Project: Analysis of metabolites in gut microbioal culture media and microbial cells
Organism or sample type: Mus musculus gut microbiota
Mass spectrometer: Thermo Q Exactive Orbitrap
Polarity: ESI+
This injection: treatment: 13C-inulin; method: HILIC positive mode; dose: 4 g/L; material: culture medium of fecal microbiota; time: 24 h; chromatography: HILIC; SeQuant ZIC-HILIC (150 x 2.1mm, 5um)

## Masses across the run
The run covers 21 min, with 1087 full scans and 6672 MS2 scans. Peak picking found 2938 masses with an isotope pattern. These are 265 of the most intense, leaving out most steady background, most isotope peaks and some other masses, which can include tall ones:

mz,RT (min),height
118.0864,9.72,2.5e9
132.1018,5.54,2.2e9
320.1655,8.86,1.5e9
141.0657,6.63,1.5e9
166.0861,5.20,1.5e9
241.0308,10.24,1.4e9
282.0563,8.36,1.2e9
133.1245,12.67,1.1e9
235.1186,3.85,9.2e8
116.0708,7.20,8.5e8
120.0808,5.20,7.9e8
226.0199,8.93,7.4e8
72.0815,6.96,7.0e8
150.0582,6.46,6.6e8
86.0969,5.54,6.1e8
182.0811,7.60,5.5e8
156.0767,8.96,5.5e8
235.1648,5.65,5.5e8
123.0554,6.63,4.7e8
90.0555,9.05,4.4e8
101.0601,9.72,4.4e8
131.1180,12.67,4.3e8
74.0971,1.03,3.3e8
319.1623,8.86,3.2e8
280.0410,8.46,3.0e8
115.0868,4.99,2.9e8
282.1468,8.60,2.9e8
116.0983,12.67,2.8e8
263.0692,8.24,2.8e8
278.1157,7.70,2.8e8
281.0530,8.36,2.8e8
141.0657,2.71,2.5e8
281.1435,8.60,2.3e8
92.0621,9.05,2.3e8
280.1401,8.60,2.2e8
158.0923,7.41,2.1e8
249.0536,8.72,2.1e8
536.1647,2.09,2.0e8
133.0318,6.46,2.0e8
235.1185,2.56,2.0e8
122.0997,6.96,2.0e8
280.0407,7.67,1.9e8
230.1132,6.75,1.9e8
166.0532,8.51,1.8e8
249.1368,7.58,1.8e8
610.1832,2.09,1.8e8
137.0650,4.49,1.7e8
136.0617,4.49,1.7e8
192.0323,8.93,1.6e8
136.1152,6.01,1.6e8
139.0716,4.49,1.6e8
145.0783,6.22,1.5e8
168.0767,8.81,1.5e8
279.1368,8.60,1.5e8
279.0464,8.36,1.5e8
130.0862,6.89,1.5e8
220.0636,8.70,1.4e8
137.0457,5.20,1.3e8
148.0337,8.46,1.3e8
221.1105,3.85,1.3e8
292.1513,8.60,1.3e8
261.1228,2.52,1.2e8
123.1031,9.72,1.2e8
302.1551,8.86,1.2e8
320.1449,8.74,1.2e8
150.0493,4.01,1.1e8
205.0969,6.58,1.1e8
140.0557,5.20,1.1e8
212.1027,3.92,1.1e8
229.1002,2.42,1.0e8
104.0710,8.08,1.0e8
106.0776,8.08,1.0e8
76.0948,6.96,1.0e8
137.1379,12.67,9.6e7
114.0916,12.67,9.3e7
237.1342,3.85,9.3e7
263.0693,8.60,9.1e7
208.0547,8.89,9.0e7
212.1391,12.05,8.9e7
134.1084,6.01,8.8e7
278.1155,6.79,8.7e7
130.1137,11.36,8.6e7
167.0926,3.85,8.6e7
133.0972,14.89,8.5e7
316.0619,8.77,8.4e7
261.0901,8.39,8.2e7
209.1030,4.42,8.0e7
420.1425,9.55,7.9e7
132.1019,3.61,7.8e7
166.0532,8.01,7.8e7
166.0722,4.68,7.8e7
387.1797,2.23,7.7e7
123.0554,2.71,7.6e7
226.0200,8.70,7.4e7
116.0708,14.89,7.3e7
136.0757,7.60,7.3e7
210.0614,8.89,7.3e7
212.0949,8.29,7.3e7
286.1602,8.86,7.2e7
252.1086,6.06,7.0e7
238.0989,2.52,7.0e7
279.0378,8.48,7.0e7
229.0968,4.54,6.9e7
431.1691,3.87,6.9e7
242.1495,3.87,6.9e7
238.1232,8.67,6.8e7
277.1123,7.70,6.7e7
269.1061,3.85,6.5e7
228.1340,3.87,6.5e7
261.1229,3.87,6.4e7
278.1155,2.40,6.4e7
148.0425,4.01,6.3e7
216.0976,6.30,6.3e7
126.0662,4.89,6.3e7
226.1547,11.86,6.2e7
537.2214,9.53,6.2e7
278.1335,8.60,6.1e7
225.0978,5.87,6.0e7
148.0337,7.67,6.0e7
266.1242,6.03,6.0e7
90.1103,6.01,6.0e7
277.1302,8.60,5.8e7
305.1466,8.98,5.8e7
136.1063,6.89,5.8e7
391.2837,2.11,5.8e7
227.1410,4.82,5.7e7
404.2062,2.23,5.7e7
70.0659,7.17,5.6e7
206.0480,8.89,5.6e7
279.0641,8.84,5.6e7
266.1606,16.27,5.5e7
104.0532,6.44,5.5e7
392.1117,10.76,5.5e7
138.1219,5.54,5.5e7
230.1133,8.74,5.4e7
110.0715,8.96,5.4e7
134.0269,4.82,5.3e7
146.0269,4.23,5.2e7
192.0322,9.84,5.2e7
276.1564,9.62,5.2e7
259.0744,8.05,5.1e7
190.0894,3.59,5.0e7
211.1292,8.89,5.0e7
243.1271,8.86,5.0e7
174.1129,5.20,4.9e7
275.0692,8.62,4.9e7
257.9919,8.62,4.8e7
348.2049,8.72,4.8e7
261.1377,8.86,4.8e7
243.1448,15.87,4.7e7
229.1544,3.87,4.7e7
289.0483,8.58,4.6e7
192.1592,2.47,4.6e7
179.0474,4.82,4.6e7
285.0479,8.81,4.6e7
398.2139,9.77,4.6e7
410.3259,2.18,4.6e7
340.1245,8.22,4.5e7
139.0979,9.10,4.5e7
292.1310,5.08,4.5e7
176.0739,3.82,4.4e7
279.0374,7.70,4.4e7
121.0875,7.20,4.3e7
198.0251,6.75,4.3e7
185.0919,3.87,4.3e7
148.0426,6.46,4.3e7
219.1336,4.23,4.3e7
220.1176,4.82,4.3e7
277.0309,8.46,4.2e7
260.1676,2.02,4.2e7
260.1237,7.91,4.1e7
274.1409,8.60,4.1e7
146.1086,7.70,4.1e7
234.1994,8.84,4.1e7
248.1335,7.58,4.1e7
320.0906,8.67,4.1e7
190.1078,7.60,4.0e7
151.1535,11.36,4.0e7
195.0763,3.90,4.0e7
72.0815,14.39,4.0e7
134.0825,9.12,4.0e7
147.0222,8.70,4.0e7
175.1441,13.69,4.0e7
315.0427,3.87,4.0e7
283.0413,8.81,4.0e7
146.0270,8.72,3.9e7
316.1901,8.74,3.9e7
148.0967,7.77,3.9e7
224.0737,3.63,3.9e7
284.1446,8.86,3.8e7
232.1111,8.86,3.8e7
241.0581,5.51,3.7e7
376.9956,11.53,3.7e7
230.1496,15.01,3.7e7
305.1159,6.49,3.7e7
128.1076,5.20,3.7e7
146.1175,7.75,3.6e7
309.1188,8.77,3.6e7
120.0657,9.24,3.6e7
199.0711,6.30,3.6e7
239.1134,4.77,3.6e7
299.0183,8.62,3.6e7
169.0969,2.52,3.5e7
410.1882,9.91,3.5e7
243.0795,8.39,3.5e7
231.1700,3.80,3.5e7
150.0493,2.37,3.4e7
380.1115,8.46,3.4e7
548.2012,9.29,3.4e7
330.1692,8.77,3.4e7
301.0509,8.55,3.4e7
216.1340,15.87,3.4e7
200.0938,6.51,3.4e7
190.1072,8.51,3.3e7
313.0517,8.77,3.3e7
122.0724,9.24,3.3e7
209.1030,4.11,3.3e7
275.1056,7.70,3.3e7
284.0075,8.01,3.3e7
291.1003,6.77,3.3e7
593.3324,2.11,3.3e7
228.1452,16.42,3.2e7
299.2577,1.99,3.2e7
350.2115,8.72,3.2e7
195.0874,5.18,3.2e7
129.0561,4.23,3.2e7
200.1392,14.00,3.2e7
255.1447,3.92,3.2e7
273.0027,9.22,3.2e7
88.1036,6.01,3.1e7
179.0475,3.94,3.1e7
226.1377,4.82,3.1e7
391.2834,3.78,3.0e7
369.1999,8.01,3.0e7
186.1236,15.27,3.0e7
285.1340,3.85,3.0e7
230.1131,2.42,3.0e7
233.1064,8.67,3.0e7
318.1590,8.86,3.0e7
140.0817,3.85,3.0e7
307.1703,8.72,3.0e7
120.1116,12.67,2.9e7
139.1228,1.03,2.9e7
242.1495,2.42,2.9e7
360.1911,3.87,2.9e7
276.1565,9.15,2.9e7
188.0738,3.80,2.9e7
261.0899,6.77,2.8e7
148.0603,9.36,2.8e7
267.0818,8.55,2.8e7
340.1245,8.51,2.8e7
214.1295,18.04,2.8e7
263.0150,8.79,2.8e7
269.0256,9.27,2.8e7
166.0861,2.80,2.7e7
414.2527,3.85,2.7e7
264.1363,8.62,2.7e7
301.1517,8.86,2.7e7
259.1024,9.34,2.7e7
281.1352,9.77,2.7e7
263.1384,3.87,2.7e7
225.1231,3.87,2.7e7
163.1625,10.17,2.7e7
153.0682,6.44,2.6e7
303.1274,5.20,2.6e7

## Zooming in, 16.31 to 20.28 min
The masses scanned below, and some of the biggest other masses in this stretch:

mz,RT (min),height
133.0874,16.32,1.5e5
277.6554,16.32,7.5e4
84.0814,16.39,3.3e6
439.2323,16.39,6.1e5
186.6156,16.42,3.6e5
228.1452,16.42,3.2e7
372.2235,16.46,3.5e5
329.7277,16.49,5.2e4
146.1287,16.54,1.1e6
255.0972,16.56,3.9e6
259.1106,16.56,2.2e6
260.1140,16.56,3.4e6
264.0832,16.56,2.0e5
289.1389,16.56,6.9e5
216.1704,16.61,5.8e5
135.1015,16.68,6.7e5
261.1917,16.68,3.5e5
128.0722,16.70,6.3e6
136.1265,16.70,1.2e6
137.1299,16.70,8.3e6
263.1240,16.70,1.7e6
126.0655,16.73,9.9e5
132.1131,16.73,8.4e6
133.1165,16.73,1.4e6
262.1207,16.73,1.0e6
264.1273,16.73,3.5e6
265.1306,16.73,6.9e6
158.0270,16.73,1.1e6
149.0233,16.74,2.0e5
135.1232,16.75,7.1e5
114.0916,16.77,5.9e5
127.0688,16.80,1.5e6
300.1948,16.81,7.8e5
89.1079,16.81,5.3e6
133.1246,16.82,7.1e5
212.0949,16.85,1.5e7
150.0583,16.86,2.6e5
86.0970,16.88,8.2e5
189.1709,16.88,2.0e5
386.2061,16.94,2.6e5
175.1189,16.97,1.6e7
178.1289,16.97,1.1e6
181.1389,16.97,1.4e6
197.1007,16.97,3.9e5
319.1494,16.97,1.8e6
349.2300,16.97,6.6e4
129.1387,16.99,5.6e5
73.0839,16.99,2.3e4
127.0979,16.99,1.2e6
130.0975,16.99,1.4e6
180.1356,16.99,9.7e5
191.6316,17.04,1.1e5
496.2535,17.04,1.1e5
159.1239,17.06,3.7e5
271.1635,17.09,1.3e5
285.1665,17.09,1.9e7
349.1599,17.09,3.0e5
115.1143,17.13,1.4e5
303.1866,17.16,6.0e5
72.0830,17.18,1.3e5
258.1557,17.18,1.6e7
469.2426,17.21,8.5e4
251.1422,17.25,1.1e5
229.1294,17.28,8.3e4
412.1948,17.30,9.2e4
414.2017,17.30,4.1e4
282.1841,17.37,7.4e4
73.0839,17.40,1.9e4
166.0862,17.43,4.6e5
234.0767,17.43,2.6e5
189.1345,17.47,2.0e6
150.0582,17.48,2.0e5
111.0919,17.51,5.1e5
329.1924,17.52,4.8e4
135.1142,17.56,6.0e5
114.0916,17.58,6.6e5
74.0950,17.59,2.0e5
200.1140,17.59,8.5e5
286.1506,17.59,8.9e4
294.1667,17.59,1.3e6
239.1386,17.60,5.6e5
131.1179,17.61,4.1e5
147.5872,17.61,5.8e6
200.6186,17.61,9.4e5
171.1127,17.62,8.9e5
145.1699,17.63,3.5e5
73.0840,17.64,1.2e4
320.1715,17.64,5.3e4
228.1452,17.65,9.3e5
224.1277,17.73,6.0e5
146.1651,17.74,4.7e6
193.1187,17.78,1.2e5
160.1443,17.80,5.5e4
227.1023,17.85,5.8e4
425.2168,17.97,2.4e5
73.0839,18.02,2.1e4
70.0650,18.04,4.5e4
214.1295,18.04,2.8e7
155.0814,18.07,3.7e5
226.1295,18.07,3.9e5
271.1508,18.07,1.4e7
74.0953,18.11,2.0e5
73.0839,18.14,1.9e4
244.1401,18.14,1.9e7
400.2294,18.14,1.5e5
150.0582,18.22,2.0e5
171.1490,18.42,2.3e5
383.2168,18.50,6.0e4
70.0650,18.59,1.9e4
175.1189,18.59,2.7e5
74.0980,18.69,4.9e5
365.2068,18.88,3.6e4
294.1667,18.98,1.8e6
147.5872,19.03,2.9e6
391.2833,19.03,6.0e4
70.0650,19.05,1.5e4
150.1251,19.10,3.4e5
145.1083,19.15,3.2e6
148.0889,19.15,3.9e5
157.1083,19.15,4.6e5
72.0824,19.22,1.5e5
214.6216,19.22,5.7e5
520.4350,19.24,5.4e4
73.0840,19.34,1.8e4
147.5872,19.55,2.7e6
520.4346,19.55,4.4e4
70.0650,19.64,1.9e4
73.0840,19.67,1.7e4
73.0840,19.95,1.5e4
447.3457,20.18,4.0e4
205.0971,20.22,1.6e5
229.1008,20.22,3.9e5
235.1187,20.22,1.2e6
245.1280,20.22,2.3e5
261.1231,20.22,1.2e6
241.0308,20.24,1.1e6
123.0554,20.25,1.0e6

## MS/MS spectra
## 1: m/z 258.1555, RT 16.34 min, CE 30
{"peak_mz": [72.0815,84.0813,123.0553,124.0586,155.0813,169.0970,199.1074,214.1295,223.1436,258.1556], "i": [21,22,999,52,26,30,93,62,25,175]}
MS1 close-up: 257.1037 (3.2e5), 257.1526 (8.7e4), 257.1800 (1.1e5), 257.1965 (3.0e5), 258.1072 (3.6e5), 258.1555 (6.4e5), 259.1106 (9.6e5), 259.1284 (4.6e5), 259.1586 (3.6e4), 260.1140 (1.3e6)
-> Best ion formula, uncertain: C10H20N5O3+. Confidence 0.66.
Peak formulas, by exact mass:
  258.1556 = C10H20N5O3+ (precursor)
  214.1295 = C8H16N5O2+ loss of C2H4O
  199.1074 = C9H15N2O3+ loss of CH5N3
  123.0553 = C6H7N2O+

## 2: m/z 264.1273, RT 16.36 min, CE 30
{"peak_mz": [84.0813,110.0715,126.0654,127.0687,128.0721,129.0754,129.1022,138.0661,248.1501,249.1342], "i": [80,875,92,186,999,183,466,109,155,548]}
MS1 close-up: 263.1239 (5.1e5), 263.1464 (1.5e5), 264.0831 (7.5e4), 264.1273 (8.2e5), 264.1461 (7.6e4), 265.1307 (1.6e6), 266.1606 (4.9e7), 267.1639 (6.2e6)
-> Fragments with one fitting formula: 110.0715 C5H8N3+, 84.0813 C5H10N+. Often a marker: 110.0715 (histidine immonium); isomers are possible.

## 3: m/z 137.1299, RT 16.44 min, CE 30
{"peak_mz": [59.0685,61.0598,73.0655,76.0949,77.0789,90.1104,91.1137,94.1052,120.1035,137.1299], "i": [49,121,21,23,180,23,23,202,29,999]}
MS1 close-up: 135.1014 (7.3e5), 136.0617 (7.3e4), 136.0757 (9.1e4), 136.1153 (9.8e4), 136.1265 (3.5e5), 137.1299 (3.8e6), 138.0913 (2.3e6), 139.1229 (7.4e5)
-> Losses from the precursor: NH3 to 120.1035.

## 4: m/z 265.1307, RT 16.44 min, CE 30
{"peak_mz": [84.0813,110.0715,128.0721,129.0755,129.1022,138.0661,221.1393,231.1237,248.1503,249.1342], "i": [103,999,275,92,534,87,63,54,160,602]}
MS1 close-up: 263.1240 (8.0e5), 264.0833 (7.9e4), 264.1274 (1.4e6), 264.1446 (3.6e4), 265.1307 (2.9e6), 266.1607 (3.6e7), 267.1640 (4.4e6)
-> Fragments with one fitting formula: 138.0661 C6H8N3O+, 84.0813 C5H10N+. Formula candidates: C12H17N4O3+, score 0.20.

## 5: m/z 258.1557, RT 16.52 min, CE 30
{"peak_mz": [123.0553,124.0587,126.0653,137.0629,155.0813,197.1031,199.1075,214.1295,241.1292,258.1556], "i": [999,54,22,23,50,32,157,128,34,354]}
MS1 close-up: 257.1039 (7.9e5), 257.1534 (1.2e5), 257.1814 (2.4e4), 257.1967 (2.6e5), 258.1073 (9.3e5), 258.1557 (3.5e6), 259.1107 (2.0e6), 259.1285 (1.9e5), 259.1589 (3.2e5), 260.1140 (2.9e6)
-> Best ion formula, uncertain: C10H20N5O3+. Confidence 0.66.
Peak formulas, by exact mass:
  258.1556 = C10H20N5O3+ (precursor)
  214.1295 = C8H16N5O2+ loss of C2H4O
  199.1075 = C9H15N2O3+ loss of CH5N3
  155.0813 = C7H11N2O2+
  123.0553 = C6H7N2O+

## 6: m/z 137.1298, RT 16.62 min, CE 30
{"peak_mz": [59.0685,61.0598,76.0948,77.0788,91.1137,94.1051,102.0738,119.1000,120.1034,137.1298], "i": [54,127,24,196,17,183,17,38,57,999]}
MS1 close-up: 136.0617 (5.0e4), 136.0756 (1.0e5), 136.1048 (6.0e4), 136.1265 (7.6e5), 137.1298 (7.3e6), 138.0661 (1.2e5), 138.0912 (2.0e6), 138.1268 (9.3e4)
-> Losses from the precursor: NH3 to 120.1034.

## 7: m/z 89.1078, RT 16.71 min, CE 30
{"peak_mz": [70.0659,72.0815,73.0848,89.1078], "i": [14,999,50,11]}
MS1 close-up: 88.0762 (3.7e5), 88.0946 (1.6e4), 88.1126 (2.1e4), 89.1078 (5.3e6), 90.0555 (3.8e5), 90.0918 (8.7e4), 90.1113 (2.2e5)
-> Ion C4H13N2+, likely [M+H]+ of C4H12N2; structure open. Confidence 0.81. Likely class: Organonitrogen compounds.
Peak formulas, by exact mass:
  89.1078 = C4H13N2+ (precursor)
  72.0815 = C4H10N+ loss of NH3
Candidates for C4H12N2 [M+H]+, with the chance of each:
  Putrescine, NCCCCN, p=16%
  1,1-Dimethylethylenediamine, CN(C)CCN, p=5%
  N-Ethylethylenediamine, CCNCCN, p=3%
  not listed, p=76%

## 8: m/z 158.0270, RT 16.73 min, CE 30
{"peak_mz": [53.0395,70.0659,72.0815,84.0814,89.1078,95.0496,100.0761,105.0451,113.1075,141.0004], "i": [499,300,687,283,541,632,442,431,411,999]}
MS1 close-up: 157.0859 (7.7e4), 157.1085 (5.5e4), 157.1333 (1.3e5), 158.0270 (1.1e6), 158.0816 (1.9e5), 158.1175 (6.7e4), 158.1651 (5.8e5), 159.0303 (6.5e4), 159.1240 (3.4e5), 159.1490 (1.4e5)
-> Tentatively Benzenesulfonamide, NS(=O)(=O)c1ccccc1 (C6H7NO2S, [M+H]+). Much of the strong signal is not assigned to this ion.

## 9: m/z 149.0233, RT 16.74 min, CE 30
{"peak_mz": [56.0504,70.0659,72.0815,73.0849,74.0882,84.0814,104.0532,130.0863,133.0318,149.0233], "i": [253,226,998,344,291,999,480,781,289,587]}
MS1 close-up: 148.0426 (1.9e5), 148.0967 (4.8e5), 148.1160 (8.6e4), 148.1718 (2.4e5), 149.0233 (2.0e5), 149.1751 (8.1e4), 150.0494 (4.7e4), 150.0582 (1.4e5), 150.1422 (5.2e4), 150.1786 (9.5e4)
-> Fragments with one fitting formula: 70.0659 C4H8N+. Often a marker: 70.0659 (proline immonium); isomers are possible.

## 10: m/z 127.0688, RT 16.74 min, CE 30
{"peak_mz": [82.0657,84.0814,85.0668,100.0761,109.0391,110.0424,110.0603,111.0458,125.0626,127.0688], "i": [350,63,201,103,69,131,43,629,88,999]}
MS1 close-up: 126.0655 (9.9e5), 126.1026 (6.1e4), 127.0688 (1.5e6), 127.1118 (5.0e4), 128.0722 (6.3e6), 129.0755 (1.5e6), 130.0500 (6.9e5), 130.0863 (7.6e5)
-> Losses from the precursor: NH3 to 110.0424.

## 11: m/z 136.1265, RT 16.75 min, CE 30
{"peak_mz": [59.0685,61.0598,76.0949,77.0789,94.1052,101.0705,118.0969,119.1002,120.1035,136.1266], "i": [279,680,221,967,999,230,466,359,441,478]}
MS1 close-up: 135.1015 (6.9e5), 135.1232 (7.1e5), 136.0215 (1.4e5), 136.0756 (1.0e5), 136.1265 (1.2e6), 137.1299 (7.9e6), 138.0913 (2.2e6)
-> Losses from the precursor: NH3 to 119.1002.

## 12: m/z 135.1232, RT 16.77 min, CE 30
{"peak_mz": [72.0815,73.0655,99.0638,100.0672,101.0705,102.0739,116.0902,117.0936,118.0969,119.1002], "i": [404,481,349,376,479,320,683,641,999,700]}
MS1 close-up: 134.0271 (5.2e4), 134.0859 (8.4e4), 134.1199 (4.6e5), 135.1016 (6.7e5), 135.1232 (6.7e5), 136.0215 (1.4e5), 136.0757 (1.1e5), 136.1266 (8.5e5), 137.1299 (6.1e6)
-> Losses from the precursor: NH3 to 118.0969. Fragments with one fitting formula: 118.0969 C4H12N3O+. The spectrum may be mixed.

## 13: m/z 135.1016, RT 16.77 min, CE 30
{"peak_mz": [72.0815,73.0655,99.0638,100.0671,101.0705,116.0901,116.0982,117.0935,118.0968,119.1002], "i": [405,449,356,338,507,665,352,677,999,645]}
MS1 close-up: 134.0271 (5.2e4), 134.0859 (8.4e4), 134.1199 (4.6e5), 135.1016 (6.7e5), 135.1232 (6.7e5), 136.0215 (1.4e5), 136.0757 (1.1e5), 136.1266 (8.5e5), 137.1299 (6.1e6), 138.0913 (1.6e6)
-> Ion C6H15O3+, likely [M+H]+ of C6H14O3; structure open. Much of the strong signal is not assigned to this ion. The spectrum may be mixed.

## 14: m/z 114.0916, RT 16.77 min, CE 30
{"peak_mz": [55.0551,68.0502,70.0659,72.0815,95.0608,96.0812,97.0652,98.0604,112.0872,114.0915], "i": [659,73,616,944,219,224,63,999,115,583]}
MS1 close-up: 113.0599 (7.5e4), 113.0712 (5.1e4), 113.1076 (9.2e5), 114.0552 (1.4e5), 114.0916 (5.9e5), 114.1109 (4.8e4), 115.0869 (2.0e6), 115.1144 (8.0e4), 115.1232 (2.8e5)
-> Ion C6H12NO+, likely [M+H]+ of C6H11NO; structure open. Confidence 0.73.
Peak formulas, by exact mass:
  114.0915 = C6H12NO+ (precursor)
  98.0604 = C5H8NO+ loss of CH4
  96.0812 = C6H10N+ loss of H2O
  72.0815 = C4H10N+ loss of C2H2O
  70.0659 = C4H8N+ loss of C2H4O
  68.0502 = C4H6N+ loss of C2H6O
  55.0551 = C4H7+ loss of C2H5NO

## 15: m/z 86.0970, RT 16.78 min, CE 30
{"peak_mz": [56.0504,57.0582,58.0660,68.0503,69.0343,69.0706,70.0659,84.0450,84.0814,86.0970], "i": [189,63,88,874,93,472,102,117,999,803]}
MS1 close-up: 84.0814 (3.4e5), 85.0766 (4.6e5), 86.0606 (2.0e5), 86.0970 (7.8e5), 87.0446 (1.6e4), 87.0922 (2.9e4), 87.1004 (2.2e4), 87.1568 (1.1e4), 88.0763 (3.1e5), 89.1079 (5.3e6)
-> Ion C5H12N+, likely [M+H]+ of C5H11N; structure open.

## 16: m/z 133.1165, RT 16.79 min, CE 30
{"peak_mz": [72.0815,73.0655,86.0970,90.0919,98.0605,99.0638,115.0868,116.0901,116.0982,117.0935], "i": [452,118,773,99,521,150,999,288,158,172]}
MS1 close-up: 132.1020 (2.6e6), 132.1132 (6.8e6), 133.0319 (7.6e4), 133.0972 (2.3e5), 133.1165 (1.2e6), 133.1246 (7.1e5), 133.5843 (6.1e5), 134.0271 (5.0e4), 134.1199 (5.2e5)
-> Composition C5H14N3O+; not identified further. The selected precursor is its M+1 isotope peak. The spectrum may be mixed.

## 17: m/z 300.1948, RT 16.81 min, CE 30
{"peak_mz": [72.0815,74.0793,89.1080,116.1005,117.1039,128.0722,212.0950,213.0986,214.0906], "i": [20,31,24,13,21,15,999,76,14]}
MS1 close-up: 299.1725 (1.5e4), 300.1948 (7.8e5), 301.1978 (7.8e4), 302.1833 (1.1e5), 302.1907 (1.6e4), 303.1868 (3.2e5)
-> No confident match or formula.

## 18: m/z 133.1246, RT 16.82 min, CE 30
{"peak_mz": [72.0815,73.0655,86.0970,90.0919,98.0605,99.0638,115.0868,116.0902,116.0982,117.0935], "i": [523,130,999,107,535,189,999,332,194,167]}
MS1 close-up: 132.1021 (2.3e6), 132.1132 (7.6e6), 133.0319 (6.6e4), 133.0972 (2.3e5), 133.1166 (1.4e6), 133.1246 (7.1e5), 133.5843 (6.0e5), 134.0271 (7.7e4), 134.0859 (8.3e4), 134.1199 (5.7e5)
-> Best ion formula, uncertain: C6H15N2O+. The selected precursor is its M+2 isotope peak. Confidence 0.65. The spectrum may be mixed.

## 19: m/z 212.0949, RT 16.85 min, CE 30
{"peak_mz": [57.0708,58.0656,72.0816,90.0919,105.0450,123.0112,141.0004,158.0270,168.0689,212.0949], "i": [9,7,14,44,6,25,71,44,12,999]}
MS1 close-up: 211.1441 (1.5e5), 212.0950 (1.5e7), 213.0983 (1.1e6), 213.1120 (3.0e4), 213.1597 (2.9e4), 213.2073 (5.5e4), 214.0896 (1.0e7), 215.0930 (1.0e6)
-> Best ion formula, uncertain: C7H18NO4S+.

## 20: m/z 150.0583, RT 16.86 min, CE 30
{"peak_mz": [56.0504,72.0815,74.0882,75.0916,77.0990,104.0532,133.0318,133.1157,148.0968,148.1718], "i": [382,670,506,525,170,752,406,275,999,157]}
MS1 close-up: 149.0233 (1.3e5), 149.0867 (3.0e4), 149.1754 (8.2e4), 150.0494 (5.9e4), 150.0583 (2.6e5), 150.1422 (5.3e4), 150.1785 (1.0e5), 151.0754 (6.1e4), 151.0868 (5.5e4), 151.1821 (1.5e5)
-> Composition C5H12NO2S+; not identified further.

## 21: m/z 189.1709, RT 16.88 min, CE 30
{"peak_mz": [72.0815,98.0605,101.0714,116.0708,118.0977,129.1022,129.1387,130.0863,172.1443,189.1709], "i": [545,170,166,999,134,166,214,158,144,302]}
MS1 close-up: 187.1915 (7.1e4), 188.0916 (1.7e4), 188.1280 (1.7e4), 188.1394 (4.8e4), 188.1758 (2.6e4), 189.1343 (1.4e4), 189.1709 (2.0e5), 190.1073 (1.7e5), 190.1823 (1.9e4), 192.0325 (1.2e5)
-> Best ion formula, uncertain: C8H21N4O+. Confidence 0.87. Likely class: Carboximidic acids and derivatives.
Peak formulas, by exact mass:
  189.1709 = C8H21N4O+ (precursor)
  172.1443 = C8H18N3O+ loss of NH3
  129.1387 = C7H17N2+ loss of CH4N2O
  129.1022 = C6H13N2O+ loss of C2H8N2
  118.0977 = C4H12N3O+ loss of C4H9N
  101.0714 = C4H9N2O+ loss of C4H12N2
  98.0605 = C5H8NO+
  72.0815 = C4H10N+

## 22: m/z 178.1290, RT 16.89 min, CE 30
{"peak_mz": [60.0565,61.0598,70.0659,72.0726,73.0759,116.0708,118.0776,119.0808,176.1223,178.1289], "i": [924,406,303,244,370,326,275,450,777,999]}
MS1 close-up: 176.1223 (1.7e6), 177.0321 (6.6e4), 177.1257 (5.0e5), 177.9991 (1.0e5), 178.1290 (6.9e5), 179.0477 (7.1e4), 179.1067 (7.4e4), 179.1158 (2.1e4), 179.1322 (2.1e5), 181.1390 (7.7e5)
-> Fragments with one fitting formula: 119.0808 C4H11N2O2+, 73.0759 C3H9N2+.

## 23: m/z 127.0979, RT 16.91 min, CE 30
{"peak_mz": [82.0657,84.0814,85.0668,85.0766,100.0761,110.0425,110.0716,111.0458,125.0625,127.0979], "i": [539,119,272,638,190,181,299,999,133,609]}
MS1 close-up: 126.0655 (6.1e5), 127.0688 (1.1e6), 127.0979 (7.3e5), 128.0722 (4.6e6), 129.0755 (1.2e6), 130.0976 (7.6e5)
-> Composition C5H11N4+; not identified further. The spectrum may be mixed.

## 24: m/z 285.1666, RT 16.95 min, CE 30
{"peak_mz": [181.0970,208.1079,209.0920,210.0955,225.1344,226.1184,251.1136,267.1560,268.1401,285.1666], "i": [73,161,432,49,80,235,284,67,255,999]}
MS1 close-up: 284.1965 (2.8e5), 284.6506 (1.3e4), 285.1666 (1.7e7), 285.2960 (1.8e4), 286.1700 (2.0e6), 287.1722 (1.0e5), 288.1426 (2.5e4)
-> Ion C11H21N6O3+, likely [M+H]+ of C11H20N6O3; structure open. Confidence 0.79.
Peak formulas, by exact mass:
  285.1666 = C11H21N6O3+ (precursor)
  268.1401 = C11H18N5O3+ loss of NH3
  267.1560 = C11H19N6O2+ loss of H2O
  226.1184 = C10H16N3O3+ loss of CH5N3
  225.1344 = C10H17N4O2+ loss of CH4N2O
  208.1079 = C10H14N3O2+ loss of CH7N3O
  181.0970 = C9H13N2O2+

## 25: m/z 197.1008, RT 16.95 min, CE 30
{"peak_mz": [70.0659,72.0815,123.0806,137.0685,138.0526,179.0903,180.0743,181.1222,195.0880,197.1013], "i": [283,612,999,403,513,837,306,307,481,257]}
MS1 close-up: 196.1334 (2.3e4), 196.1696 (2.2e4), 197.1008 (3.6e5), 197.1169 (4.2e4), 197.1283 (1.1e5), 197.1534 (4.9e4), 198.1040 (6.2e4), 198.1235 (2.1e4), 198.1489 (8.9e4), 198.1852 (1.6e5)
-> Ion C6H14N4NaO2+, likely [M+Na]+ of C6H14N4O2; structure open.

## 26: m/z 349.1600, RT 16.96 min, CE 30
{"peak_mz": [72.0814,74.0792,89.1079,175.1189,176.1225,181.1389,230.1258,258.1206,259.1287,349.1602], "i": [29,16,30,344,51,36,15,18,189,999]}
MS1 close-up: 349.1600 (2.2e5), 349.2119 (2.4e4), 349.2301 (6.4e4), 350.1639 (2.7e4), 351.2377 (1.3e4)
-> Fragments with one fitting formula: 89.1079 C4H13N2+, 72.0814 C4H10N+.

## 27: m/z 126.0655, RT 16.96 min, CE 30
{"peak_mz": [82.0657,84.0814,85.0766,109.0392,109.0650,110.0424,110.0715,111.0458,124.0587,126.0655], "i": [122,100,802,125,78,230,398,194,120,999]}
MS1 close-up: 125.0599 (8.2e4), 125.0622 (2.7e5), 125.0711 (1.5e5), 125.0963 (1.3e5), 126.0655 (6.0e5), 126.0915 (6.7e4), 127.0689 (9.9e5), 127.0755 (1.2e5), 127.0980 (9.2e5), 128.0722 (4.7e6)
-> Losses from the precursor: NH3 to 109.0392. Fragments with one fitting formula: 109.0392 C5H5N2O+, 82.0657 C5H8N+.

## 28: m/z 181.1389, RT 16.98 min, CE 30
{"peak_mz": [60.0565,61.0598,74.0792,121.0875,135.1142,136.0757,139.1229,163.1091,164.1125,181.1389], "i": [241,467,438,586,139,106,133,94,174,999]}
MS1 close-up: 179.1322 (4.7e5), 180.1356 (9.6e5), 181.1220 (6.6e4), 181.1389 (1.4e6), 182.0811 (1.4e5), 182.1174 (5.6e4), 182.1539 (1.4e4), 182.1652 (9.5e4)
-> Losses from the precursor: NH3 to 164.1125.

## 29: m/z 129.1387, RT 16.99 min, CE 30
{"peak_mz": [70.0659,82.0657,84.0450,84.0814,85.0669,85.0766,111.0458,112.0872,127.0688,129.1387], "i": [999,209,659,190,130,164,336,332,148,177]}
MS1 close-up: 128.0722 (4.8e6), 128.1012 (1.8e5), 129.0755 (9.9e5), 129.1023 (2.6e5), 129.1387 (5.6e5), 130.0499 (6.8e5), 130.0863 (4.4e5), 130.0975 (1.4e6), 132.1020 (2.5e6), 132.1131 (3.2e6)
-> Ion C7H17N2+, likely [M+H]+ of C7H16N2; structure open. The spectrum may be mixed.

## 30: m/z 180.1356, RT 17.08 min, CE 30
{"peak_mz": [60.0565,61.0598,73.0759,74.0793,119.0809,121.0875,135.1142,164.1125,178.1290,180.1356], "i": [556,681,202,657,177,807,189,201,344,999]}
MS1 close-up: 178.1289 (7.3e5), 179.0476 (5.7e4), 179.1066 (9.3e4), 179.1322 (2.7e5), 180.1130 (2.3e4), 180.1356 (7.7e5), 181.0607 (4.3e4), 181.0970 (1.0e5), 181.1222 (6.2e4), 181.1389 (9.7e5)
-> Losses from the precursor: CH3NO to 135.1142. Fragments with one fitting formula: 119.0809 C4H11N2O2+, 73.0759 C3H9N2+.

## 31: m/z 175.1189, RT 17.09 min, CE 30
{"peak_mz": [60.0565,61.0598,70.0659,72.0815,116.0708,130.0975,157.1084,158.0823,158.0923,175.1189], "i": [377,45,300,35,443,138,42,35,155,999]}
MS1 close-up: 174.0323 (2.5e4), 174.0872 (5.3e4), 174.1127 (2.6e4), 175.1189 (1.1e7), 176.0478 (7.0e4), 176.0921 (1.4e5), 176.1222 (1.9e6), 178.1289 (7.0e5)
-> Comes out with scan 25, and together they fit one molecule, C6H14N4O2, as [M+Na]+ there and [M+H]+ here. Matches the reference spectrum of Arginine. Formula C6H14N4O2, ion [M+H]+, structure N=C(N)NCCCC(N)C(=O)O. Class: Carboxylic acids and derivatives.
Peak formulas, by exact mass:
  175.1189 = C6H15N4O2+ (precursor)
  158.0923 = C6H12N3O2+ loss of NH3
  157.1084 = C6H13N4O+ loss of H2O
  130.0975 = C5H12N3O+ loss of CH3NO
  116.0708 = C5H10NO2+ loss of CH5N3
  72.0815 = C4H10N+
  70.0659 = C4H8N+

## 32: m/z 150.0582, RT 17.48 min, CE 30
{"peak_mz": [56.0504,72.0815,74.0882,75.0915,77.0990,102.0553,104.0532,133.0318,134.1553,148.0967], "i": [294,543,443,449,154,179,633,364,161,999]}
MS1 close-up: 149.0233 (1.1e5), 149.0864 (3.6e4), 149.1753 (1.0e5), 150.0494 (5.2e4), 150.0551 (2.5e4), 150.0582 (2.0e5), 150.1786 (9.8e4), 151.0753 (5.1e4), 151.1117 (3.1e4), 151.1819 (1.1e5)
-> Composition C5H12NO2S+; not identified further. The spectrum may be mixed.

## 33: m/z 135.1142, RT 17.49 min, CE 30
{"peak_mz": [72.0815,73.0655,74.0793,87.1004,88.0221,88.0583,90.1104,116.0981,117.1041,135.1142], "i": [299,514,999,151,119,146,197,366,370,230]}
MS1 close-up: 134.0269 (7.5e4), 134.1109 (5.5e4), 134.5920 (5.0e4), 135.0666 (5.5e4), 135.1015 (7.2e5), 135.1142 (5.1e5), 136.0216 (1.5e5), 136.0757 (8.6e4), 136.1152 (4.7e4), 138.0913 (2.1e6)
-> Losses from the precursor: H2O to 117.1041. Fragments with one fitting formula: 73.0655 C4H9O+, 72.0815 C4H10N+. The spectrum may be mixed.

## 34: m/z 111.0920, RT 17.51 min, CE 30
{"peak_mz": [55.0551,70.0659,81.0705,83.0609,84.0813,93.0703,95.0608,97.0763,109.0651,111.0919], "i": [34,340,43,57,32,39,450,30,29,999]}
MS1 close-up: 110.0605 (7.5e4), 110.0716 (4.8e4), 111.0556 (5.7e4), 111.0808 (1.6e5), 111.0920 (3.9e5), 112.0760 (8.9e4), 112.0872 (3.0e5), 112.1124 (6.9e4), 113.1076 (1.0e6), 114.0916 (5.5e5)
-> Composition C6H11N2+; not identified further. Confidence 1.00.
Peak formulas, by exact mass:
  111.0919 = C6H11N2+ (precursor)
  97.0763 = C5H9N2+ loss of CH2
  95.0608 = C5H7N2+ loss of CH4
  84.0813 = C5H10N+ loss of HCN
  83.0609 = C4H7N2+ loss of C2H4
  70.0659 = C4H8N+ loss of C2H3N
  55.0551 = C4H7+ loss of C2H4N2

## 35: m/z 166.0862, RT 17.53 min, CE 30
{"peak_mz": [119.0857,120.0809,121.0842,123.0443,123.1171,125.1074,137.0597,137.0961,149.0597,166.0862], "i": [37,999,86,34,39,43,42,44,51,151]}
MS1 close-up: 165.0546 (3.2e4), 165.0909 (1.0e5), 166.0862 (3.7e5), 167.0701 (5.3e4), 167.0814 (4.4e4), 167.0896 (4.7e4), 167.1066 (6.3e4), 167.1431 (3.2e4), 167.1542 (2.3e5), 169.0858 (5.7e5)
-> Best structure, with high confidence: Phenylalanine, NC(Cc1ccccc1)C(=O)O (C9H11NO2, [M+H]+). Confidence 0.90. Likely class: Carboxylic acids and derivatives.
Peak formulas, by exact mass:
  166.0862 = C9H12NO2+ (precursor)
  149.0597 = C9H9O2+ loss of NH3
  137.0597 = C8H9O2+ loss of CH3N
  120.0809 = C8H10N+ phenylalanine immonium
Candidates for C9H11NO2 [M+H]+, with the chance of each:
  Phenylalanine, NC(Cc1ccccc1)C(=O)O, p=90%
  not listed, p=10%

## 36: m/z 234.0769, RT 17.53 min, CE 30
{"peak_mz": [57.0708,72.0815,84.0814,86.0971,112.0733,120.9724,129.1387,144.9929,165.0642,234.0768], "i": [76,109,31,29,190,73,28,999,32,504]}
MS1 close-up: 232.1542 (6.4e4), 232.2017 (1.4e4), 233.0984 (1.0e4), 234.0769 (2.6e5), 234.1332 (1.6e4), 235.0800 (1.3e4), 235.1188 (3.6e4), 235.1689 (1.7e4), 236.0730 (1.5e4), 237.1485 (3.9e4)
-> Ion C7H17NNaO4S+, likely [M+Na]+ of C7H17NO4S; structure open. Confidence 0.96. Likely class: Organic sulfonic acids and derivatives.
Peak formulas, by exact mass:
  234.0768 = C7H17NNaO4S+ (precursor)
  144.9929 = C3H6NaO3S+ loss of C4H11NO
  112.0733 = C4H11NNaO+
  72.0815 = C4H10N+
  57.0708 = C4H9+
Candidates for C7H17NO4S [M+Na]+, with the chance of each:
  C[N+](C)(CCO)CCCS(=O)(=O)[O-], p=40%
  CCN(CCO)CCCS(=O)(=O)O (in silico), p=4%
  not listed, p=56%

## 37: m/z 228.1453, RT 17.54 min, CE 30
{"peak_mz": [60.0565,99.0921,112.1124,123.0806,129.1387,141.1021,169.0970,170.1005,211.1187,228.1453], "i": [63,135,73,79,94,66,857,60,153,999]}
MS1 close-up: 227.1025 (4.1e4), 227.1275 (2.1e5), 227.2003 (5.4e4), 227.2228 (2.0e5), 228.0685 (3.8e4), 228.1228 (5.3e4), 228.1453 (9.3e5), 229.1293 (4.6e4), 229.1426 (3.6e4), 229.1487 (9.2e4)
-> Ion C9H18N5O2+, likely [M+H]+ of C9H17N5O2; structure open. Confidence 0.96. Likely class: Carboxylic acids and derivatives.
Peak formulas, by exact mass:
  228.1453 = C9H18N5O2+ (precursor)
  211.1187 = C9H15N4O2+ loss of NH3
  169.0970 = C8H13N2O2+ loss of CH5N3
  141.1021 = C7H13N2O+ loss of C2H5N3O
  129.1387 = C7H17N2+ loss of C2HN3O2
  112.1124 = C7H14N+
  99.0921 = C5H11N2+

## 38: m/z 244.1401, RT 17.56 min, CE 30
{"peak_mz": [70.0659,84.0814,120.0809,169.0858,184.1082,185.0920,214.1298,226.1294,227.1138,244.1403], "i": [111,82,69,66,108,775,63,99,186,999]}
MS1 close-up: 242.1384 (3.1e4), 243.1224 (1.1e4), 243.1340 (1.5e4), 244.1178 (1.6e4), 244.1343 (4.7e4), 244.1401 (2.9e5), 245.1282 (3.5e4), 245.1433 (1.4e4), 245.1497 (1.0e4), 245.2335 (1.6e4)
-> Ion C9H18N5O3+, likely [M+H]+ of C9H17N5O3; structure open. Confidence 0.80. Likely class: Carboxylic acids and derivatives.
Peak formulas, by exact mass:
  244.1403 = C9H18N5O3+ (precursor)
  227.1138 = C9H15N4O3+ loss of NH3
  226.1294 = C9H16N5O2+ loss of H2O
  214.1298 = C8H16N5O2+ loss of CH2O
  185.0920 = C8H13N2O3+ loss of CH5N3
  184.1082 = C8H14N3O2+ loss of CH4N2O
  84.0814 = C5H10N+
  70.0659 = C4H8N+
Candidates for C9H17N5O3 [M+H]+, with the chance of each:
  N=C(N)NCCCC1NC(=O)C(CO)NC1=O (in silico), p=11%
  not listed, p=89%

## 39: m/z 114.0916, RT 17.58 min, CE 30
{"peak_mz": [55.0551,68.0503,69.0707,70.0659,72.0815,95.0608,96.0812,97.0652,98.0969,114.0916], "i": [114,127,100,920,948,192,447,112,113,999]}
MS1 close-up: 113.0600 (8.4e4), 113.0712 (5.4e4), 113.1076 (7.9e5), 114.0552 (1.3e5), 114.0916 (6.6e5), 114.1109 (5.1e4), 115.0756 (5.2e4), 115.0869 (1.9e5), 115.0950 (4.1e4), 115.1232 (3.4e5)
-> Composition C6H12NO+; not identified further. Confidence 1.00.
Peak formulas, by exact mass:
  114.0916 = C6H12NO+ (precursor)
  97.0652 = C6H9O+ loss of NH3
  96.0812 = C6H10N+ loss of H2O
  72.0815 = C4H10N+ loss of C2H2O
  70.0659 = C4H8N+ loss of C2H4O
  69.0707 = C5H9+ loss of CH3NO
  68.0503 = C4H6N+ loss of C2H6O
  55.0551 = C4H7+ loss of C2H5NO

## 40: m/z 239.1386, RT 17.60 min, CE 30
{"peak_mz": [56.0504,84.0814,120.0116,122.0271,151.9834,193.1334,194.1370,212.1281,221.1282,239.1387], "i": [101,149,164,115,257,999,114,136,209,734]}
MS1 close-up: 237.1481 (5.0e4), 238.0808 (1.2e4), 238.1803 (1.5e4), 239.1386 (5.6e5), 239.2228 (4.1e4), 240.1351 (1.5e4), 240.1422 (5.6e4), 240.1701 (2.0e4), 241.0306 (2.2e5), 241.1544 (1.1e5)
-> Composition C12H19N2O3+; not identified further. Confidence 0.98.
Peak formulas, by exact mass:
  239.1387 = C12H19N2O3+ (precursor)
  221.1282 = C12H17N2O2+ loss of H2O
  212.1281 = C11H18NO3+ loss of HCN
  193.1334 = C11H17N2O+ loss of CH2O2
  84.0814 = C5H10N+
  56.0504 = C3H6N+

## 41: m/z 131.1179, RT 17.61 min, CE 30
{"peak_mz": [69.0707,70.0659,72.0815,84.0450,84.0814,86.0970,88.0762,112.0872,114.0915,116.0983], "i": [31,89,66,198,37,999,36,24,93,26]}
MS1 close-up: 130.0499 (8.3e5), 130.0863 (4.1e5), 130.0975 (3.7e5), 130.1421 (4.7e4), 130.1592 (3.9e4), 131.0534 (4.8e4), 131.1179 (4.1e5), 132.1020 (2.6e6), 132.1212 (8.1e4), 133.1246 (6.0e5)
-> Losses from the precursor: CH3NO to 86.0970. Fragments with one fitting formula: 114.0915 C6H12NO+, 86.0970 C5H12N+, 72.0815 C4H10N+, 70.0659 C4H8N+. Often a marker: 86.0970 (leucine or isoleucine immonium); isomers are possible.

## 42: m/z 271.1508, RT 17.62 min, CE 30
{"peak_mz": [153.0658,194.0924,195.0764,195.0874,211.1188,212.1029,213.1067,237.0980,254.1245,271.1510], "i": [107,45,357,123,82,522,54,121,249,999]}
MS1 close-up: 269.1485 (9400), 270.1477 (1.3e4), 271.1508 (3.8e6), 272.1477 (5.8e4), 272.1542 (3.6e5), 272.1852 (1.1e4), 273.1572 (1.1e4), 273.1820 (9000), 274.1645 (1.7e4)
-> Ion C10H19N6O3+, likely [M+H]+ of C10H18N6O3; structure open. Confidence 0.96. Likely class: Carboxylic acids and derivatives.
Peak formulas, by exact mass:
  271.1510 = C10H19N6O3+ (precursor)
  254.1245 = C10H16N5O3+ loss of NH3
  212.1029 = C9H14N3O3+ loss of CH5N3
  211.1188 = C9H15N4O2+ loss of CH4N2O
  195.0874 = C8H11N4O2+ loss of C2H8N2O
  194.0924 = C9H12N3O2+ loss of CH7N3O
  153.0658 = C7H9N2O2+
Candidates for C10H18N6O3 [M+H]+, with the chance of each:
  N=C(N)NCCCC1NC(=O)C(CC(N)=O)NC1=O (in silico), p=13%
  not listed, p=87%

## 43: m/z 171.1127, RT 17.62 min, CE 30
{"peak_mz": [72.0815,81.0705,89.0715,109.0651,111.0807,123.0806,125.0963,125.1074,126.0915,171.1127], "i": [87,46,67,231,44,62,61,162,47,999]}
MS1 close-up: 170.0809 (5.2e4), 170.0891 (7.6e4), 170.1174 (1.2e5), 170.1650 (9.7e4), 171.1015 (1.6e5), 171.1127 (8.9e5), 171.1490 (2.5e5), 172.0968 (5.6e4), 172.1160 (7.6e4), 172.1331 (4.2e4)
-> Composition C8H15N2O2+; not identified further. Confidence 0.99.
Peak formulas, by exact mass:
  171.1127 = C8H15N2O2+ (precursor)
  126.0915 = C7H12NO+ loss of CH3NO
  125.1074 = C7H13N2+ loss of CH2O2
  111.0807 = C7H11O+ loss of CH4N2O
  109.0651 = C7H9O+ loss of CH6N2O
  89.0715 = C3H9N2O+ loss of C5H6O
  81.0705 = C6H9+ loss of C2H6N2O2
  72.0815 = C4H10N+ loss of C4H5NO2

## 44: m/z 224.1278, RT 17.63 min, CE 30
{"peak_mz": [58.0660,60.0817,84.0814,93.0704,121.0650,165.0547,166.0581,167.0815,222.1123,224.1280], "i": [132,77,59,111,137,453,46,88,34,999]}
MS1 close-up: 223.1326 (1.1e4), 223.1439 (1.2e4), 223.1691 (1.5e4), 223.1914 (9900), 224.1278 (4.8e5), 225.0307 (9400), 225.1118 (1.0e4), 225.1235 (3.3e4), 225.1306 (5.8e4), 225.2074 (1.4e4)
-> Composition C12H18NO3+; not identified further. Confidence 0.99.
Peak formulas, by exact mass:
  224.1280 = C12H18NO3+ (precursor)
  165.0547 = C9H9O3+ loss of C3H9N
  121.0650 = C8H9O+
  93.0704 = C7H9+
  84.0814 = C5H10N+
  60.0817 = C3H10N+
  58.0660 = C3H8N+

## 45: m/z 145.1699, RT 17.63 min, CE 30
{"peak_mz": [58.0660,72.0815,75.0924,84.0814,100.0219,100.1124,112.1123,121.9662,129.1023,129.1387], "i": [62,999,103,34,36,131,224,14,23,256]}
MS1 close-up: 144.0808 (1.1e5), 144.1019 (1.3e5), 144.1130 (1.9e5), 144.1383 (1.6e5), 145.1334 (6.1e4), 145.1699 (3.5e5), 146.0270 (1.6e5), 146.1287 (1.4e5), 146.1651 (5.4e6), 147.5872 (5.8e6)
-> Composition C8H21N2+; not identified further. Confidence 1.00. Likely class: Organonitrogen compounds.
Peak formulas, by exact mass:
  129.1387 = C7H17N2+ loss of CH4
  100.1124 = C6H14N+ loss of C2H7N
  75.0924 = C3H11N2+ loss of C5H10
  72.0815 = C4H10N+ loss of C4H11N
  58.0660 = C3H8N+ loss of C5H13N

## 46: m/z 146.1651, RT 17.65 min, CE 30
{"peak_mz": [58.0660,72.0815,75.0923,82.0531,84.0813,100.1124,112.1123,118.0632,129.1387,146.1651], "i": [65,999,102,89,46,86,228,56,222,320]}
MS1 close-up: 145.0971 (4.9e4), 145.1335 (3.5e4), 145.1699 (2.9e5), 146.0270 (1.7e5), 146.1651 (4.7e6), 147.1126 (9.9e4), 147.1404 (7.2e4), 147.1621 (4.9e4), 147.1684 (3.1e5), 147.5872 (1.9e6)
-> Putatively spermidine (C7H19N3, [M+H]+): NCCCCNCCCN. Compound class: Organic nitrogen compounds / Organonitrogen compounds.
Peak formulas, by exact mass:
  146.1651 = C7H20N3+ (precursor)
  129.1387 = C7H17N2+ loss of NH3
  75.0923 = C3H11N2+ loss of C4H9N
  72.0815 = C4H10N+ loss of C3H10N2
  58.0660 = C3H8N+ loss of C4H12N2

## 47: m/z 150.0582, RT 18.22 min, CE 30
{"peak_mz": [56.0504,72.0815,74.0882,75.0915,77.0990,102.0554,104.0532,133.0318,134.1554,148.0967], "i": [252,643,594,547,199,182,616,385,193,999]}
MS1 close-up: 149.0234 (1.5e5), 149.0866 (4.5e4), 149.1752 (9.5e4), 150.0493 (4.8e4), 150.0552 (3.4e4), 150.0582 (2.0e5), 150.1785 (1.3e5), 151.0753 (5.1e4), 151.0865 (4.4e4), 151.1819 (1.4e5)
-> Composition C5H12NO2S+; not identified further. The spectrum may be mixed.

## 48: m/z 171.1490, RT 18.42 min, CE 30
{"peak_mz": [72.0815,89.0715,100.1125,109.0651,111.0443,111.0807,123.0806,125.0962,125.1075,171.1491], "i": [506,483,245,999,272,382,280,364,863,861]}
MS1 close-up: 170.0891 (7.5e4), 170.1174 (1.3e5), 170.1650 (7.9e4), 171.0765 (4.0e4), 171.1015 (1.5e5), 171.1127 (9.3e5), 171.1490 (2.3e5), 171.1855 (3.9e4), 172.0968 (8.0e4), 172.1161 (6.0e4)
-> Best ion formula, uncertain: C9H19N2O+. Confidence 0.62. The spectrum may be mixed.
Peak formulas, by exact mass:
  171.1491 = C9H19N2O+ (precursor)
  125.1075 = C7H13N2+ loss of C2H6O
  125.0962 = C8H13O+ loss of CH6N2
  111.0807 = C7H11O+ loss of C2H8N2
  100.1125 = C6H14N+ loss of C3H5NO
  89.0715 = C3H9N2O+ loss of C6H10
  72.0815 = C4H10N+ loss of C5H9NO

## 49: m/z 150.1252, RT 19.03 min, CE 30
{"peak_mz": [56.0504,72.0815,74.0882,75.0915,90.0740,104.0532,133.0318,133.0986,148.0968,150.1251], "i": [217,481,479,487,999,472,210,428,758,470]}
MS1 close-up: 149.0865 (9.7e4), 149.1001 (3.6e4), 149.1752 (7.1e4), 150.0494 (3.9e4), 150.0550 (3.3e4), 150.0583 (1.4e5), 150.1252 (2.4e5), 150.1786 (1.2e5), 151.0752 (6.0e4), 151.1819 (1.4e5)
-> Composition C8H17NNa+; not identified further. Another ion of the same compound would help confirm this. Much of the strong signal is not assigned to this ion. The spectrum may be mixed.

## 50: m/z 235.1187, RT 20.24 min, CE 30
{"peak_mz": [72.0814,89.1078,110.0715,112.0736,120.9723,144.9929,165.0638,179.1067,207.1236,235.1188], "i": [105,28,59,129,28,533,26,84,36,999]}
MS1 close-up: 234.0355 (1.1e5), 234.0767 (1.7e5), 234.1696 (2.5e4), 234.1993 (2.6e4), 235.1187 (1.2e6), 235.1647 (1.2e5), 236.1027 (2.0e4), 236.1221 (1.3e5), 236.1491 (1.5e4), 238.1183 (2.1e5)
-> Best ion formula, uncertain: C11H15N4O2+. This spectrum alone may not be enough to confirm it.

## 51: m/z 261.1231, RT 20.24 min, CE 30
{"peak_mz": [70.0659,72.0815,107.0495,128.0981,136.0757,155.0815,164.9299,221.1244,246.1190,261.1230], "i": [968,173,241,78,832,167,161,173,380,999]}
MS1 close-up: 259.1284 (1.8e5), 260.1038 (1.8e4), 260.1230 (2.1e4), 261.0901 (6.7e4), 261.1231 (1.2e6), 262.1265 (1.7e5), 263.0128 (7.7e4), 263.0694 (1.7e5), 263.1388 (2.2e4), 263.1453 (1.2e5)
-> [M+H]+ of C14H16N2O3; a weak lead is cyclo(tyrosyl-prolyl), O=C1NC(Cc2ccc(O)cc2)C(=O)N2CCCC12 or something close to it. Confidence 0.65.
Peak formulas, by exact mass:
  261.1230 = C14H17N2O3+ (precursor)
  155.0815 = C7H11N2O2+
  136.0757 = C8H10NO+
  107.0495 = C7H7O+
  72.0815 = C4H10N+
  70.0659 = C4H8N+
Candidates for C14H16N2O3 [M+H]+, with the chance of each:
  cyclo(tyrosyl-prolyl), O=C1NC(Cc2ccc(O)cc2)C(=O)N2CCCC12, p=31%
  not listed, p=69%

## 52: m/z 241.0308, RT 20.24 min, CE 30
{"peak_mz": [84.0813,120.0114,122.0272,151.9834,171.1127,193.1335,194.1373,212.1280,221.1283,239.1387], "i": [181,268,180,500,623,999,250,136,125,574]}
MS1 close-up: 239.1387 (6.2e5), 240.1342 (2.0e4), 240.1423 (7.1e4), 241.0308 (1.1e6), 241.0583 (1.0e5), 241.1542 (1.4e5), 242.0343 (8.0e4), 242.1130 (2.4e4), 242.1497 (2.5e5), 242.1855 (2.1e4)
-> Composition C6H13N2O4S2+; not identified further. Much of the strong signal is not assigned to this ion.

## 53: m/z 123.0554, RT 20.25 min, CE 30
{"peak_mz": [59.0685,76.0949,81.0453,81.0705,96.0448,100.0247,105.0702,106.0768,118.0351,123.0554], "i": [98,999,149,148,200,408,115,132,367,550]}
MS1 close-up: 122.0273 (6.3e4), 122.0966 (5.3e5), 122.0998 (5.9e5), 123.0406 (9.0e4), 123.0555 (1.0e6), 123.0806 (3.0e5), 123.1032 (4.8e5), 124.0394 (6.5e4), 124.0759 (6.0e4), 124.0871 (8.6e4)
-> Composition C6H7N2O+; not identified further. Another ion of the same compound would help confirm this. The spectrum may be mixed.

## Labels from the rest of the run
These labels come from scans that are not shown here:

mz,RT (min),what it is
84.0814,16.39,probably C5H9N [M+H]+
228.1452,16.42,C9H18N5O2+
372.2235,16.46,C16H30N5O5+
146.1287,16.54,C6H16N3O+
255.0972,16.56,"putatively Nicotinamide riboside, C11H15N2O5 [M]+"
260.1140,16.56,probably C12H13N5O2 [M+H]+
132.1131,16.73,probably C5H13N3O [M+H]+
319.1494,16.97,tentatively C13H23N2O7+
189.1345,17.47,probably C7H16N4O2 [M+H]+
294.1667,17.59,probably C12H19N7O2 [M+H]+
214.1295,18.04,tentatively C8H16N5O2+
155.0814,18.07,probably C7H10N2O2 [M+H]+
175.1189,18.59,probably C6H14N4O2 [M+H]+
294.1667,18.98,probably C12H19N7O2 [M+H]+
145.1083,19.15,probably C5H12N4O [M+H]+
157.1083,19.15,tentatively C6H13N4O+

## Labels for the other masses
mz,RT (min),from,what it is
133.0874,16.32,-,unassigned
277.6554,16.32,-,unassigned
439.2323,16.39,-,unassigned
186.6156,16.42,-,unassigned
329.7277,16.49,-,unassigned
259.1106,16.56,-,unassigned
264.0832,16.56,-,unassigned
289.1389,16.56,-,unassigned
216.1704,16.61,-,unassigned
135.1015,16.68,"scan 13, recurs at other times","probably C6H14O3 [M+H]+ (the spectrum may be mixed) (perhaps background, or a peak's tail)"
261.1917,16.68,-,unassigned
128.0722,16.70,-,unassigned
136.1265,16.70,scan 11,unassigned
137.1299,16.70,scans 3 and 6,unassigned
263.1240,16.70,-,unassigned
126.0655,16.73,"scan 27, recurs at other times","unassigned (perhaps background, or a peak's tail)"
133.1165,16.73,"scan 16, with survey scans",probably an isotope peak of 132.1131
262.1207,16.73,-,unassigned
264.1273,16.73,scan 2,unassigned
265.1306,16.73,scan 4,unassigned
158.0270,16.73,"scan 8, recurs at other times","tentatively Benzenesulfonamide, C6H7NO2S [M+H]+ (the spectrum may be mixed) (perhaps background, or a peak's tail)"
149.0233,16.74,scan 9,unassigned
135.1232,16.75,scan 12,unassigned
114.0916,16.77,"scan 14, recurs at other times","probably C6H11NO [M+H]+ (perhaps background, or a peak's tail)"
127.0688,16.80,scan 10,unassigned
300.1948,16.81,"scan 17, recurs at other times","unassigned (perhaps background, or a peak's tail)"
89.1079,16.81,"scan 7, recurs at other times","probably C4H12N2 [M+H]+ (perhaps background, or a peak's tail)"
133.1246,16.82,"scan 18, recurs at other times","perhaps an isotope peak of C6H15N2O+ (perhaps background, or a peak's tail)"
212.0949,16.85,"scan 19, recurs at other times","tentatively C7H18NO4S+ (perhaps background, or a peak's tail)"
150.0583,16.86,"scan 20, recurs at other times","probably C5H12NO2S+ (perhaps background, or a peak's tail)"
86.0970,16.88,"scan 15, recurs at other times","probably C5H11N [M+H]+ (perhaps background, or a peak's tail)"
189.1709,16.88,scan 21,tentatively C8H21N4O+
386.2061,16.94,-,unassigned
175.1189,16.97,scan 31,"putatively Arginine, C6H14N4O2 [M+H]+"
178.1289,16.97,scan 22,unassigned
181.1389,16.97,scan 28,unassigned
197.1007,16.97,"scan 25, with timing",probably [M+Na]+ of the molecule that gives 175.1189 (putatively Arginine)
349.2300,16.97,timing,probably [2M+H]+ of the molecule that gives 175.1189 (putatively Arginine)
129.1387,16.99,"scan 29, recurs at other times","probably C7H16N2 [M+H]+ (the spectrum may be mixed) (perhaps background, or a peak's tail)"
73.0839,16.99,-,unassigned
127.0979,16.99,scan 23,probably C5H11N4+ (the spectrum may be mixed)
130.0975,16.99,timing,probably an in-source fragment of the molecule that gives 175.1189 (putatively Arginine)
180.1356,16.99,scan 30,unassigned
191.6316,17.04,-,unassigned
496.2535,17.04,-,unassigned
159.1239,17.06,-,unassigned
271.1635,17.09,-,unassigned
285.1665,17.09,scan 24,probably C11H20N6O3 [M+H]+
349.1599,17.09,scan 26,unassigned
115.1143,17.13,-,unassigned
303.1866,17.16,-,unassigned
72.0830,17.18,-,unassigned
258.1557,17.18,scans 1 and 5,tentatively C10H20N5O3+
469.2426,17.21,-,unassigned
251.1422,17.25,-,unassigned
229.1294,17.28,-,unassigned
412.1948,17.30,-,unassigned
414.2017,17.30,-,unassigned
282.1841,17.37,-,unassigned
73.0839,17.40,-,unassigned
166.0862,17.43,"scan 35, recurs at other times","Phenylalanine, C9H11NO2 [M+H]+ (perhaps background, or a peak's tail)"
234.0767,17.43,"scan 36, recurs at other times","probably C7H17NO4S [M+Na]+ (perhaps background, or a peak's tail)"
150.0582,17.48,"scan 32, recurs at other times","probably C5H12NO2S+ (the spectrum may be mixed) (perhaps background, or a peak's tail)"
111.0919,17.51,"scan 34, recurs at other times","C6H11N2+ (perhaps background, or a peak's tail)"
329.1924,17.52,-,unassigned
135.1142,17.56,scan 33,unassigned
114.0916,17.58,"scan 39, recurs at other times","C6H12NO+ (perhaps background, or a peak's tail)"
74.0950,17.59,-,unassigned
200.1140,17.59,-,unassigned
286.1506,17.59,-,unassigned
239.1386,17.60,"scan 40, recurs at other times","C12H19N2O3+ (perhaps background, or a peak's tail)"
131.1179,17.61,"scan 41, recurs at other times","unassigned (perhaps background, or a peak's tail)"
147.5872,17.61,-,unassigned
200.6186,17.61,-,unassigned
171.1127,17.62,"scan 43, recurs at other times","C8H15N2O2+ (perhaps background, or a peak's tail)"
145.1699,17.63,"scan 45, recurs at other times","C8H21N2+ (perhaps background, or a peak's tail)"
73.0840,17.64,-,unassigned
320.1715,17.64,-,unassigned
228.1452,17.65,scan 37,probably C9H17N5O2 [M+H]+
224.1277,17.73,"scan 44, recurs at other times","C12H18NO3+ (perhaps background, or a peak's tail)"
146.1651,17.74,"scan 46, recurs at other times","putatively spermidine, C7H19N3 [M+H]+ (perhaps background, or a peak's tail)"
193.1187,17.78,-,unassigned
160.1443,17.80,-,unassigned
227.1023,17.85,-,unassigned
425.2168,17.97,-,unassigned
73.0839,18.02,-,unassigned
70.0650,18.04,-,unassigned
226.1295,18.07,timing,probably [M+H-H2O]+ of the molecule that gives 244.1401 (C9H17N5O3)
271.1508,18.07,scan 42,probably C10H18N6O3 [M+H]+
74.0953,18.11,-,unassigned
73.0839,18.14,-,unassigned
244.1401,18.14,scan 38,probably C9H17N5O3 [M+H]+
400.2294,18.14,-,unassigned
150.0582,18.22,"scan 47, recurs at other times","probably C5H12NO2S+ (the spectrum may be mixed) (perhaps background, or a peak's tail)"
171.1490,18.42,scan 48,tentatively C9H19N2O+ (the spectrum may be mixed)
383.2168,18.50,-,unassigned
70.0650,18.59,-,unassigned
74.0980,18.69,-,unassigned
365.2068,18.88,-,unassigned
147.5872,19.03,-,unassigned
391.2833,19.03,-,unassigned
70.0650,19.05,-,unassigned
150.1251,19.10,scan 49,probably C8H17NNa+ (the spectrum may be mixed)
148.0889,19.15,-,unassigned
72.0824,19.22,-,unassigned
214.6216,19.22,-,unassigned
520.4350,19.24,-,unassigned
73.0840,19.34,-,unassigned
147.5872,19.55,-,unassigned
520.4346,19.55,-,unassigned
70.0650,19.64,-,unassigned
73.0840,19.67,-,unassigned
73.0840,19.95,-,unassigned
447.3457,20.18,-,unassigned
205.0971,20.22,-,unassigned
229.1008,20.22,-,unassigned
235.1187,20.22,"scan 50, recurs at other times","tentatively C11H15N4O2+ (perhaps background, or a peak's tail)"
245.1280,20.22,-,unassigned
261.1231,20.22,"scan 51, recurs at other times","tentatively cyclo(tyrosyl-prolyl) or an isomer, C14H16N2O3 [M+H]+ (perhaps background, or a peak's tail)"
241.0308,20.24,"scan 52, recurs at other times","probably C6H13N2O4S2+ (the spectrum may be mixed) (perhaps background, or a peak's tail)"
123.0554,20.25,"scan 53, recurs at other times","probably C6H7N2O+ (the spectrum may be mixed) (perhaps background, or a peak's tail)"

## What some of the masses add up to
- At 16.97 min, 4 masses probably come from one molecule, putatively Arginine (C6H14N4O2): 175.1189 [M+H]+, 197.1007 [M+Na]+, 349.2300 [2M+H]+ and 130.0975 fragment.
- At 18.14 min, 2 masses probably come from one molecule, C9H17N5O3: 244.1401 [M+H]+ and 226.1295 [M+H-H2O]+.